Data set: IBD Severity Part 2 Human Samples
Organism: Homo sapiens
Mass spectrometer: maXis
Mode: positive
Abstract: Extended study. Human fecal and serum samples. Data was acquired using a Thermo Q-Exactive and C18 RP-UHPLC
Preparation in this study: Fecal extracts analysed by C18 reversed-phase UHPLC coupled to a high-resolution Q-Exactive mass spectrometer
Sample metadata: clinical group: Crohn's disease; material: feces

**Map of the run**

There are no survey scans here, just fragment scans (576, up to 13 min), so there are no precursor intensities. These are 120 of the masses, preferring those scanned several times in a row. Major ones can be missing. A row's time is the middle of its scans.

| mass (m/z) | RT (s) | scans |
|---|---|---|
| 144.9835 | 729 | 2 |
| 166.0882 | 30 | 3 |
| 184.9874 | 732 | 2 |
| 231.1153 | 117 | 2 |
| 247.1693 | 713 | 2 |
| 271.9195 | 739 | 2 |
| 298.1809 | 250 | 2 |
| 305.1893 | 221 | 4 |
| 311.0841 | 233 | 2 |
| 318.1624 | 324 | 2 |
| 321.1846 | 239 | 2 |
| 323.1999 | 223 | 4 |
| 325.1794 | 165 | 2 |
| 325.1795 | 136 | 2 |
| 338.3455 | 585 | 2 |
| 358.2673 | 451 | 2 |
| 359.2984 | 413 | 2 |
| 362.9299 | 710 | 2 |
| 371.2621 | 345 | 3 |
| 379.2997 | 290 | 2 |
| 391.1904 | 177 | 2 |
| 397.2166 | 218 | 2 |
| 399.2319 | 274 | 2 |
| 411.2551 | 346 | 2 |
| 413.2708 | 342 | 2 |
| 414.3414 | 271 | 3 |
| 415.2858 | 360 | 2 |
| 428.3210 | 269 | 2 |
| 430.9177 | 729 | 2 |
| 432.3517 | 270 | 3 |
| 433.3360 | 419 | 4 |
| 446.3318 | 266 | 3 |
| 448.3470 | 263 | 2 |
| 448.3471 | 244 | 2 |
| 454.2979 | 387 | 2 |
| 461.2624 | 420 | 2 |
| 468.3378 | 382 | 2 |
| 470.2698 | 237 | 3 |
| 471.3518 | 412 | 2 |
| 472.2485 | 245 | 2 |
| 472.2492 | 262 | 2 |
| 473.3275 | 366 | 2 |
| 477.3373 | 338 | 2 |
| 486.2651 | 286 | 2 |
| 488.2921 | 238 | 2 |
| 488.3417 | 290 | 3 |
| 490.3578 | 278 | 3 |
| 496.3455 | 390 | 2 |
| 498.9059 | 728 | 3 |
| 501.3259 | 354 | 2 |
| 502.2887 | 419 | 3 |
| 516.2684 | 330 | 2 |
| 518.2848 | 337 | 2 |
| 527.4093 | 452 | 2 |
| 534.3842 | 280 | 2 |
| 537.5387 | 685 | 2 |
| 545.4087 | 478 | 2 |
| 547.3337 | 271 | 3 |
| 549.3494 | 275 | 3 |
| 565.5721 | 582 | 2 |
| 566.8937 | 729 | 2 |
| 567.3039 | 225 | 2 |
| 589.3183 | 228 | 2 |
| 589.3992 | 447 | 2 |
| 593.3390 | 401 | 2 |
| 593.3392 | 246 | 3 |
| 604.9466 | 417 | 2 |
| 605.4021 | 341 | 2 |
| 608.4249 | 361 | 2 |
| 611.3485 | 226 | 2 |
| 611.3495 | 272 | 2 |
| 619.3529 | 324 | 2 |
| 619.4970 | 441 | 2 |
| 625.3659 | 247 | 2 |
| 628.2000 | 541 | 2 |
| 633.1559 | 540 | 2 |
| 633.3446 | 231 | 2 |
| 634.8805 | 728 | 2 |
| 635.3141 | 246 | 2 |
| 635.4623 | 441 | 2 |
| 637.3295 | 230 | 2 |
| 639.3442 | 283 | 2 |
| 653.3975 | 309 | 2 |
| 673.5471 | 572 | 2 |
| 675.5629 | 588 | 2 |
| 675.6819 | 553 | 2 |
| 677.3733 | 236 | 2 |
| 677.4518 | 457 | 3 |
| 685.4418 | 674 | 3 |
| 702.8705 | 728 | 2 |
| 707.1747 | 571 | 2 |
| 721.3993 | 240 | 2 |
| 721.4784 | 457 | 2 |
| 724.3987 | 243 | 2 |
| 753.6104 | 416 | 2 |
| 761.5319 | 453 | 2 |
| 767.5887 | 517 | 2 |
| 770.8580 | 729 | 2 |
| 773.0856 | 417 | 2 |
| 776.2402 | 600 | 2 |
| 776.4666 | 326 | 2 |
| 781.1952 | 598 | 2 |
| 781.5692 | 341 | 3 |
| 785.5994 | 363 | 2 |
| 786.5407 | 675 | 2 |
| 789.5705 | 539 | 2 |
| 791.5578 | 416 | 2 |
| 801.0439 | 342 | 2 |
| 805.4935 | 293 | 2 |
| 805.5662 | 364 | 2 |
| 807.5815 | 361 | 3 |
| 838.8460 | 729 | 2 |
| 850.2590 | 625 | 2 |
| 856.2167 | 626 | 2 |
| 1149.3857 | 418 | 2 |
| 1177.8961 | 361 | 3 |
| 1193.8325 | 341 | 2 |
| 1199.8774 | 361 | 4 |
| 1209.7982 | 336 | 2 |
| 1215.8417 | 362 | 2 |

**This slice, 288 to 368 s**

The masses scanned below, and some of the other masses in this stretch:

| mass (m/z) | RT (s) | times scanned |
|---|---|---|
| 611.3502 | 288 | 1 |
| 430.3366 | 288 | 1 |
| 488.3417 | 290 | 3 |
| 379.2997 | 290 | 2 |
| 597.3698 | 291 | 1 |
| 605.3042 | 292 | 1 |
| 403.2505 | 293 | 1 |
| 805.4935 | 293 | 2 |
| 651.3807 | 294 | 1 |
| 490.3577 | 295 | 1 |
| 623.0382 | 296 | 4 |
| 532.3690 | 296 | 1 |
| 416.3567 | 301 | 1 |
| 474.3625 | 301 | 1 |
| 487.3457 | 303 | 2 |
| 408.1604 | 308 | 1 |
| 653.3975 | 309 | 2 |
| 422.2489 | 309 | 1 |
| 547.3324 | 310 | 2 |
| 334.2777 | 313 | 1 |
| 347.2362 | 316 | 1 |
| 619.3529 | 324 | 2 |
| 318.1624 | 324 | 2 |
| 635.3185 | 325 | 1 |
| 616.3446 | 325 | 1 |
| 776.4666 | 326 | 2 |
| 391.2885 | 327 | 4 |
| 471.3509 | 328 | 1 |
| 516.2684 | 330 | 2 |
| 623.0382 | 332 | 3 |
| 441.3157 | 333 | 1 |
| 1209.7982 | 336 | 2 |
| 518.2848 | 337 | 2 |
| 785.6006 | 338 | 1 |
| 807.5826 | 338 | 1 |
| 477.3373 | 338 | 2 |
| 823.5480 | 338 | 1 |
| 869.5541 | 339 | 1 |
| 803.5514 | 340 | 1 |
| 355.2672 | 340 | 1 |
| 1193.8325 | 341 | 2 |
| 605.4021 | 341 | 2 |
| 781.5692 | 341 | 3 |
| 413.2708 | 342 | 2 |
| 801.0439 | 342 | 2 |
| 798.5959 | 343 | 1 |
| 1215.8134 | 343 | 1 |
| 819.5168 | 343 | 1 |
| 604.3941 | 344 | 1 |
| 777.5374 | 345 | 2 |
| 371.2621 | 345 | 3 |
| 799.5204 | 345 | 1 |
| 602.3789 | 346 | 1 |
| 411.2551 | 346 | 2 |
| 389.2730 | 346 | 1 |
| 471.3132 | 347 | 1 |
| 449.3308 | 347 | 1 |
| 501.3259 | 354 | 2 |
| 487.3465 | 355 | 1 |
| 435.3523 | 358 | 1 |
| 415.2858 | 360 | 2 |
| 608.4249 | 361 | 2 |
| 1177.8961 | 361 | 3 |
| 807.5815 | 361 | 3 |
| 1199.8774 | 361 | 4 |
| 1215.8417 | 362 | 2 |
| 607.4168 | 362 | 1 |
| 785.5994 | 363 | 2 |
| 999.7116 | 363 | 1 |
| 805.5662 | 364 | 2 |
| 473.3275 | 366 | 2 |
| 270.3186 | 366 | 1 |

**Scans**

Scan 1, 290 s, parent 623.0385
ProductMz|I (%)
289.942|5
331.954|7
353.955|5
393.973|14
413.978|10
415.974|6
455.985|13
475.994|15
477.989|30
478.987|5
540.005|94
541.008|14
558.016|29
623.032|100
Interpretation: Likely inorganic or metal-containing ion. A better scan would help confirm this. Confidence 0.76.

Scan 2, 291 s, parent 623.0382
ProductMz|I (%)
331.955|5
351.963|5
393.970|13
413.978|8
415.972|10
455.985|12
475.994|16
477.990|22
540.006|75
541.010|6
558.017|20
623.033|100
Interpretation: Likely inorganic or metal-containing ion. A better scan would help confirm this. Confidence 0.78.

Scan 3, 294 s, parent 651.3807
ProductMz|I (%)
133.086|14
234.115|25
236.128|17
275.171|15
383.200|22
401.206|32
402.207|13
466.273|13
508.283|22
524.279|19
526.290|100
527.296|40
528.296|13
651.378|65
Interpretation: Tentative composition C36H51N4O7+. Confidence 0.65.

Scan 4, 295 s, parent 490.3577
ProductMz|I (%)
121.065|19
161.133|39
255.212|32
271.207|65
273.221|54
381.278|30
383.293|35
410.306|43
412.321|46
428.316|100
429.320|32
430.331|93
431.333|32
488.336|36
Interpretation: Likely formula C29H47NO5 ([M+H]+, ion C29H48NO5+). Confidence 0.87.
Structure candidates for C29H47NO5 [M+H]+, most likely first: 0.10 CC(=O)OC1CC(CO)CNC12OC1CC3C4CCC5CC(O)CCC5(C)C4CCC3(C)C1C2C (in silico); 0.03 CC(=O)OC1CCC2(C)C(CCC3C2CCC2(C)C3CC3OC4(NCC(CO)CC4O)C(C)C32)C1 (in silico); 0.87 something else

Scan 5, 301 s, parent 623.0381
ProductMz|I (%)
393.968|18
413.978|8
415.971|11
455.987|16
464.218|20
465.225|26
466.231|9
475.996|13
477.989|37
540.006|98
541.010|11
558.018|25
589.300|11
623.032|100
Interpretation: Likely inorganic or metal-containing ion. A better scan would help confirm this. Confidence 0.75.

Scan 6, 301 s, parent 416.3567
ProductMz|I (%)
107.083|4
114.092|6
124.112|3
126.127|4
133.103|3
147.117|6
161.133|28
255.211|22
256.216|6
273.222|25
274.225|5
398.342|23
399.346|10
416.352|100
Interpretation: Likely Tomatidine, CC1CCC2(NC1)OC1CC3C4CCC5CC(O)CCC5(C)C4CCC3(C)C1C2C (C27H45NO2, [M+H]+). Confidence 0.89. Likely class: Steroids and steroid derivatives.
Structure candidates for C27H45NO2 [M+H]+, most likely first: 0.89 Tomatidine, CC1CCC2(NC1)OC1CC3C4CCC5CC(O)CCC5(C)C4CCC3(C)C1C2C; 0.11 something else

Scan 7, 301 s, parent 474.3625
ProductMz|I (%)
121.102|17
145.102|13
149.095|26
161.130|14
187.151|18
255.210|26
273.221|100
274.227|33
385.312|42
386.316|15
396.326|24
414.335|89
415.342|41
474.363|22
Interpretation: Tentative composition C29H48NO4+. Confidence 0.79.

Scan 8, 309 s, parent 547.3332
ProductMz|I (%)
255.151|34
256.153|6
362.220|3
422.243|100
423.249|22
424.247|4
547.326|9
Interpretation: Likely formula C32H42N4O4 ([M+H]+, ion C32H43N4O4+). Confidence 0.80. Likely class: Tetrapyrroles and derivatives.

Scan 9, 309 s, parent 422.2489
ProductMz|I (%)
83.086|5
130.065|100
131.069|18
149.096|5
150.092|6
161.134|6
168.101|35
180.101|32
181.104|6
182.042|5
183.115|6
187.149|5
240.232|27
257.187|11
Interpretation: Likely formula C25H31N3O3 ([M+H]+, ion C25H32N3O3+). A better scan would help confirm this. Confidence 0.79.

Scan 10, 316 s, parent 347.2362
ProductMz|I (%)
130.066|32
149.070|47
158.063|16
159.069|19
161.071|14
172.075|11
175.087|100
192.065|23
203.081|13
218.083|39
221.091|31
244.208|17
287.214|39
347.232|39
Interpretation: Likely formula C20H30N2O3 ([M+H]+, ion C20H31N2O3+). A better scan would help confirm this. Confidence 0.78.

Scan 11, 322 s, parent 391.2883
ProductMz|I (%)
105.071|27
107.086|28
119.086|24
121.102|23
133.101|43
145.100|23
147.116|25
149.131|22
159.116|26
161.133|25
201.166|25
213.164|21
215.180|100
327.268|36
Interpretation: Likely formula C24H38O4 ([M+H]+, ion C24H39O4+). Confidence 0.82.

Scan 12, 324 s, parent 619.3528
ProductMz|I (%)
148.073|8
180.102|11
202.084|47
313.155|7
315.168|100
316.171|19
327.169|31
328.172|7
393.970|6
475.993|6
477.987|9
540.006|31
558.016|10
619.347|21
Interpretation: Likely Stercobilinogen, CCC1C(=O)NC(Cc2[nH]c(Cc3[nH]c(CC4NC(=O)C(C)C4CC)c(C)c3CCC(=O)O)c(CCC(=O)O)c2C)C1C (C33H48N4O6, [M+Na]+). Confidence 0.71.
Structure candidates for C33H48N4O6 [M+Na]+, most likely first: 0.71 Stercobilinogen, CCC1C(=O)NC(Cc2[nH]c(Cc3[nH]c(CC4NC(=O)C(C)C4CC)c(C)c3CCC(=O)O)c(CCC(=O)O)c2C)C1C; 0.29 something else

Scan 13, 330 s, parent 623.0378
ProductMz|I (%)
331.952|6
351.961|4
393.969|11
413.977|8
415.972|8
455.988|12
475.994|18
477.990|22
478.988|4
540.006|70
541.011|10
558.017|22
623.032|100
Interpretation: Likely inorganic or metal-containing ion. A better scan would help confirm this. Confidence 0.77.

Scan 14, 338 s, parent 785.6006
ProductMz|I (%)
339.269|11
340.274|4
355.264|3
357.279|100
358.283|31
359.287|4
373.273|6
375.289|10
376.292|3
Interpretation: The ion is C48H81O8+. Confidence 1.00.

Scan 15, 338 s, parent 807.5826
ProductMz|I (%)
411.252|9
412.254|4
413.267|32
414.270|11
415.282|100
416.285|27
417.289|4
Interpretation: The ion is C48H80NaO8+. Confidence 1.00.

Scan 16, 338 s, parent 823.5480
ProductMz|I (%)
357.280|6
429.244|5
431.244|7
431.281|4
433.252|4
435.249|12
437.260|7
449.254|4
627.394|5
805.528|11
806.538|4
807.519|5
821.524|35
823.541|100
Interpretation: Tentative composition C48H80KO8+. This ion alone may not settle the call. Confidence 0.61.

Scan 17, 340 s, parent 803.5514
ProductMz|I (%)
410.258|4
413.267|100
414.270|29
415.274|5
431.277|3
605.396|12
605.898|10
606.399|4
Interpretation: Tentative composition C48H76NaO8+. A better scan would help confirm this. Confidence 0.56.

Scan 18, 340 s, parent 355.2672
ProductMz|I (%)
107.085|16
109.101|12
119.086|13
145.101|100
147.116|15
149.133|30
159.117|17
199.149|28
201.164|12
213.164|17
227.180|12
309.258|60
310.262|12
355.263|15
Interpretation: Tentatively 12-Ketolithocholic acid, CC(CCC(=O)O)C1CCC2C3CCC4CC(O)CCC4(C)C3CC(=O)C12C (C24H38O4, [M+H-2H2O]+). Confidence 0.70.
Structure candidates for C24H38O4 [M+H-2H2O]+, most likely first: 0.70 12-Ketolithocholic acid, CC(CCC(=O)O)C1CCC2C3CCC4CC(O)CCC4(C)C3CC(=O)C12C; 0.30 something else

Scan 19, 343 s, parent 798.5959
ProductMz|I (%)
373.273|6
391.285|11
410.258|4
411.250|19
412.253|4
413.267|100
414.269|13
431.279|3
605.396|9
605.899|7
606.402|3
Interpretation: Tentative composition C48H80NO8+. This ion alone may not settle the call. Confidence 0.58.

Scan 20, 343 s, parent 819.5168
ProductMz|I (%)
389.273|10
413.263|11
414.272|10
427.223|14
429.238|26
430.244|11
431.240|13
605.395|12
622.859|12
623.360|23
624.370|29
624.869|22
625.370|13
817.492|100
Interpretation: Tentative composition C48H76KO8+. This ion alone may not settle the call.

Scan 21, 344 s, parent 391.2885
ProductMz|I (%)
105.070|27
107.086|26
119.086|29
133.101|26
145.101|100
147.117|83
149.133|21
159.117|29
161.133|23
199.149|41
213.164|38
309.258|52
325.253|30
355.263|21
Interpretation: Tentatively 12-Ketolithocholic acid, CC(CCC(=O)O)C1CCC2C3CCC4CC(O)CCC4(C)C3CC(=O)C12C (C24H38O4, [M+H]+). Confidence 0.51.
Structure candidates for C24H38O4 [M+H]+, most likely first: 0.51 12-Ketolithocholic acid, CC(CCC(=O)O)C1CCC2C3CCC4CC(O)CCC4(C)C3CC(=O)C12C; 0.04 7beta-Hydroxy-12-oxo-5beta-cholan-24-oic Acid, CC(CCC(=O)O)C1CCC2C3C(O)CC4CCCCC4(C)C3CC(=O)C12C; 0.45 something else

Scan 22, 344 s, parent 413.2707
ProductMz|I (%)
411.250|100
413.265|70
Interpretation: Comes out with scan 18, and the two masses fit one molecule, C24H38O4, as [M+H-2H2O]+ there and [M+Na]+ here. So this ion is probably C24H38NaO4+.

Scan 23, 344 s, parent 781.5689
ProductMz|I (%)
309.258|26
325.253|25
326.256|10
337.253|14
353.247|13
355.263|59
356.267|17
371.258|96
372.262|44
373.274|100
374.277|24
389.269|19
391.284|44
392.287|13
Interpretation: Comes out with scan 18, and the two masses fit one molecule, C24H38O4, as [M+H-2H2O]+ there and [2M+H]+ here. So this ion is probably C48H77O8+.

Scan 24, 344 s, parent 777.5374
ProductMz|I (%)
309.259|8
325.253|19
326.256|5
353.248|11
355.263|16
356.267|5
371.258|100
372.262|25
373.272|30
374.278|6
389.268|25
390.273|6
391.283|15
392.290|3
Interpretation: Tentative composition C48H73O8+. This ion alone may not settle the call. Confidence 0.55.

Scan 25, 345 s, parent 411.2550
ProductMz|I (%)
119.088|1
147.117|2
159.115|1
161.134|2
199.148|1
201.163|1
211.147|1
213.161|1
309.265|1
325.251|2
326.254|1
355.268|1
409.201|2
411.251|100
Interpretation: Tentative composition C24H36NaO4+. A better scan would help confirm this. Confidence 0.69.

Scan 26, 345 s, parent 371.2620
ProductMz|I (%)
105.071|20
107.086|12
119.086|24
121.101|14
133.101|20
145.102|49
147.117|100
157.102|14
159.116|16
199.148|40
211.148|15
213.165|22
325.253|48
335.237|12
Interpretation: The ion is C24H35O3+. Confidence 1.00.
Structure candidates for C24H34O3 [M+H]+, most likely first: 0.10 CC(CCC(=O)O)C1CCC2C3C=CC4C=CCCC4(C)C3CC(=O)C12C (in silico); 0.04 3-Oxo-5beta-chola-8(14),11-dien-24-oic Acid, CC(CCC(=O)O)C1CCC2=C3CCC4CC(=O)CCC4(C)C3C=CC21C; 0.86 something else

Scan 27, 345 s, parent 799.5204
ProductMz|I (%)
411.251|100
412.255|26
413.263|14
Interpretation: The ion is C48H72NaO8+. Confidence 1.00. Likely class: Steroids and steroid derivatives.

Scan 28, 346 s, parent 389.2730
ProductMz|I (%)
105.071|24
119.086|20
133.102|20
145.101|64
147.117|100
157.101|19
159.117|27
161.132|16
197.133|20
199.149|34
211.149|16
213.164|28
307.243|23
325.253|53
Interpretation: Tentatively 3,12-Diketocholanic acid, CC(CCC(=O)O)C1CCC2C3CCC4CC(=O)CCC4(C)C3CC(=O)C12C (C24H36O4, [M+H]+). Confidence 0.68.
Structure candidates for C24H36O4 [M+H]+, most likely first: 0.68 3,12-Diketocholanic acid, CC(CCC(=O)O)C1CCC2C3CCC4CC(=O)CCC4(C)C3CC(=O)C12C; 0.03 7,12-Dioxo-5beta-cholan-24-oic acid, CC(CCC(=O)O)C1CCC2C3C(=O)CC4CCCCC4(C)C3CC(=O)C12C; 0.29 something else

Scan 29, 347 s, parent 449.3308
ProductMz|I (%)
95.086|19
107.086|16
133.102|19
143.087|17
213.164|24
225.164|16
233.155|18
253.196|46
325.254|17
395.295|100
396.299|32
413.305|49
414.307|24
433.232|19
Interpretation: Tentative composition C27H45O5+. This ion alone may not settle the call. Confidence 0.56.

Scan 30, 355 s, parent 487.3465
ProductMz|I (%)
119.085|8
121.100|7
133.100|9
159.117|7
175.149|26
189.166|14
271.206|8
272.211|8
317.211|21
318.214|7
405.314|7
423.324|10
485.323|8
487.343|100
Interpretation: Tentative composition C30H47O5+. Confidence 0.54.

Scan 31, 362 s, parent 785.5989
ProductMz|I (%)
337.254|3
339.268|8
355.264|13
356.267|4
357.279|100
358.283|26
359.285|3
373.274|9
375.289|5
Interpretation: The ion is C48H81O8+. Confidence 1.00.

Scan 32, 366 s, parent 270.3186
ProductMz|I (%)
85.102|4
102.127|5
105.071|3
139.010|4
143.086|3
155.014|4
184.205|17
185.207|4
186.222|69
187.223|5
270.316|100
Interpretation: The ion is C18H40N+. Confidence 1.00.

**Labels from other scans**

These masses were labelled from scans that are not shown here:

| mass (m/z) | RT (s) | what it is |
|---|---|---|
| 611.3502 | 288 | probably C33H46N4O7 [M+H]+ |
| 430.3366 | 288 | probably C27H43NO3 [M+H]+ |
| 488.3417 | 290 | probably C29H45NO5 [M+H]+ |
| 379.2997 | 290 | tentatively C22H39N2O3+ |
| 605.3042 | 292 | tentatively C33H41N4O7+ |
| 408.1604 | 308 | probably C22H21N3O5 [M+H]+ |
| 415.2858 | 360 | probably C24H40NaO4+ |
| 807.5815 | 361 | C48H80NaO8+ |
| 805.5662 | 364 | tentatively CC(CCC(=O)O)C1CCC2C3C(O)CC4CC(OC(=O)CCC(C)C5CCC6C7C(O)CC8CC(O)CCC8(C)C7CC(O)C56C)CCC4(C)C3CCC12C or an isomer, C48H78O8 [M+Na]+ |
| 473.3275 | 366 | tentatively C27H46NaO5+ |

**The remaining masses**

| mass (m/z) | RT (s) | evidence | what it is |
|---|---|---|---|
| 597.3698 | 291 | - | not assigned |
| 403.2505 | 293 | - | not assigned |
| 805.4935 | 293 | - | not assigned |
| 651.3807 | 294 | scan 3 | tentatively C36H51N4O7+ |
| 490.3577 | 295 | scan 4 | probably C29H47NO5 [M+H]+ |
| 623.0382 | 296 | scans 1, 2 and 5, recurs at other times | probably an inorganic or metal-containing ion (perhaps background, or a peak's tail) |
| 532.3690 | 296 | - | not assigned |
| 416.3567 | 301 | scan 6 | likely Tomatidine, C27H45NO2 [M+H]+ |
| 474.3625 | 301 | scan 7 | tentatively C29H48NO4+ |
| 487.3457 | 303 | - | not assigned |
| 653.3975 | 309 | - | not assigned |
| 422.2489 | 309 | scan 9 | probably C25H31N3O3 [M+H]+ |
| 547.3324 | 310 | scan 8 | probably C32H42N4O4 [M+H]+ |
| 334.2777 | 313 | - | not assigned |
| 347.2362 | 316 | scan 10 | probably C20H30N2O3 [M+H]+ |
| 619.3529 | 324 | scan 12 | likely Stercobilinogen, C33H48N4O6 [M+Na]+ |
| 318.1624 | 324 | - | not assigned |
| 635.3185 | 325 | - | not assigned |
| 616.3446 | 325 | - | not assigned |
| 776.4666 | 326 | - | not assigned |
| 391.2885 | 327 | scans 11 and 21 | tentatively 12-Ketolithocholic acid, C24H38O4 [M+H]+ |
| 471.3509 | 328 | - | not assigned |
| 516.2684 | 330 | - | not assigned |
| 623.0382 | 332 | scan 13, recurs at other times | probably an inorganic or metal-containing ion (perhaps background, or a peak's tail) |
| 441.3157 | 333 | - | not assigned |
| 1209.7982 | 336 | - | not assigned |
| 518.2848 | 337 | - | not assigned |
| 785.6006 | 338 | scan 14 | C48H81O8+ |
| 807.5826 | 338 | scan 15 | C48H80NaO8+ |
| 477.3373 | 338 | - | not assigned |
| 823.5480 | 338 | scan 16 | tentatively C48H80KO8+ |
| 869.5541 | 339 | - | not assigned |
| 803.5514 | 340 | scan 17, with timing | probably [2M+Na]+ of the molecule that gives 355.2672 (tentatively 12-Ketolithocholic acid) |
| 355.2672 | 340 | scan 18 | tentatively 12-Ketolithocholic acid, C24H38O4 [M+H-2H2O]+ |
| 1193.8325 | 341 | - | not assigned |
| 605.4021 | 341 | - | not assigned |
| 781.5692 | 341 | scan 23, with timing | probably [2M+H]+ of the molecule that gives 355.2672 (tentatively 12-Ketolithocholic acid) |
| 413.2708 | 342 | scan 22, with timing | probably [M+Na]+ of the molecule that gives 355.2672 (tentatively 12-Ketolithocholic acid) |
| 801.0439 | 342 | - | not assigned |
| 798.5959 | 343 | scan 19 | tentatively C48H80NO8+ |
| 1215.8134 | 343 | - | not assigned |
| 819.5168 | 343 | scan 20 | tentatively C48H76KO8+ |
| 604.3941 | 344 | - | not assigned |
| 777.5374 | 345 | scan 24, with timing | probably [2M+H]+ of the molecule that gives 389.2730 (tentatively 3,12-Diketocholanic acid) |
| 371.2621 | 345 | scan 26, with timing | probably [M+H-H2O]+ of the molecule that gives 389.2730 (tentatively 3,12-Diketocholanic acid) |
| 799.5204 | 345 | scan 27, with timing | probably [2M+Na]+ of the molecule that gives 389.2730 (tentatively 3,12-Diketocholanic acid) |
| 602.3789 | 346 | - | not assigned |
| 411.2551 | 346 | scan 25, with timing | probably [M+Na]+ of the molecule that gives 389.2730 (tentatively 3,12-Diketocholanic acid) |
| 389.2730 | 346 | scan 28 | tentatively 3,12-Diketocholanic acid, C24H36O4 [M+H]+ |
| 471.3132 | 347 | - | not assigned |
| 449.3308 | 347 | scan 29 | tentatively C27H45O5+ |
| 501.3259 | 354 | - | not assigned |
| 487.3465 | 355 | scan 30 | tentatively C30H47O5+ |
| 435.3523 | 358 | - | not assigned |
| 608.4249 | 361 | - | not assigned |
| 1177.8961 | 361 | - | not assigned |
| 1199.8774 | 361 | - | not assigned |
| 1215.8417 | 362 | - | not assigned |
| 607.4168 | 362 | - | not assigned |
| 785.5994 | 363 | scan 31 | C48H81O8+ |
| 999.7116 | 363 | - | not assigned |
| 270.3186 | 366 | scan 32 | C18H40N+ |

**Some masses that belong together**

- At 340 s, 4 masses probably come from one molecule, tentatively 12-Ketolithocholic acid (C24H38O4): 355.2672 [M+H-2H2O]+, 413.2708 [M+Na]+, 781.5692 [2M+H]+ and 803.5514 [2M+Na]+.
- At 346 s, 5 masses probably come from one molecule, tentatively 3,12-Diketocholanic acid (C24H36O4): 389.2730 [M+H]+, 411.2551 [M+Na]+, 371.2621 [M+H-H2O]+, 777.5374 [2M+H]+ and 799.5204 [2M+Na]+.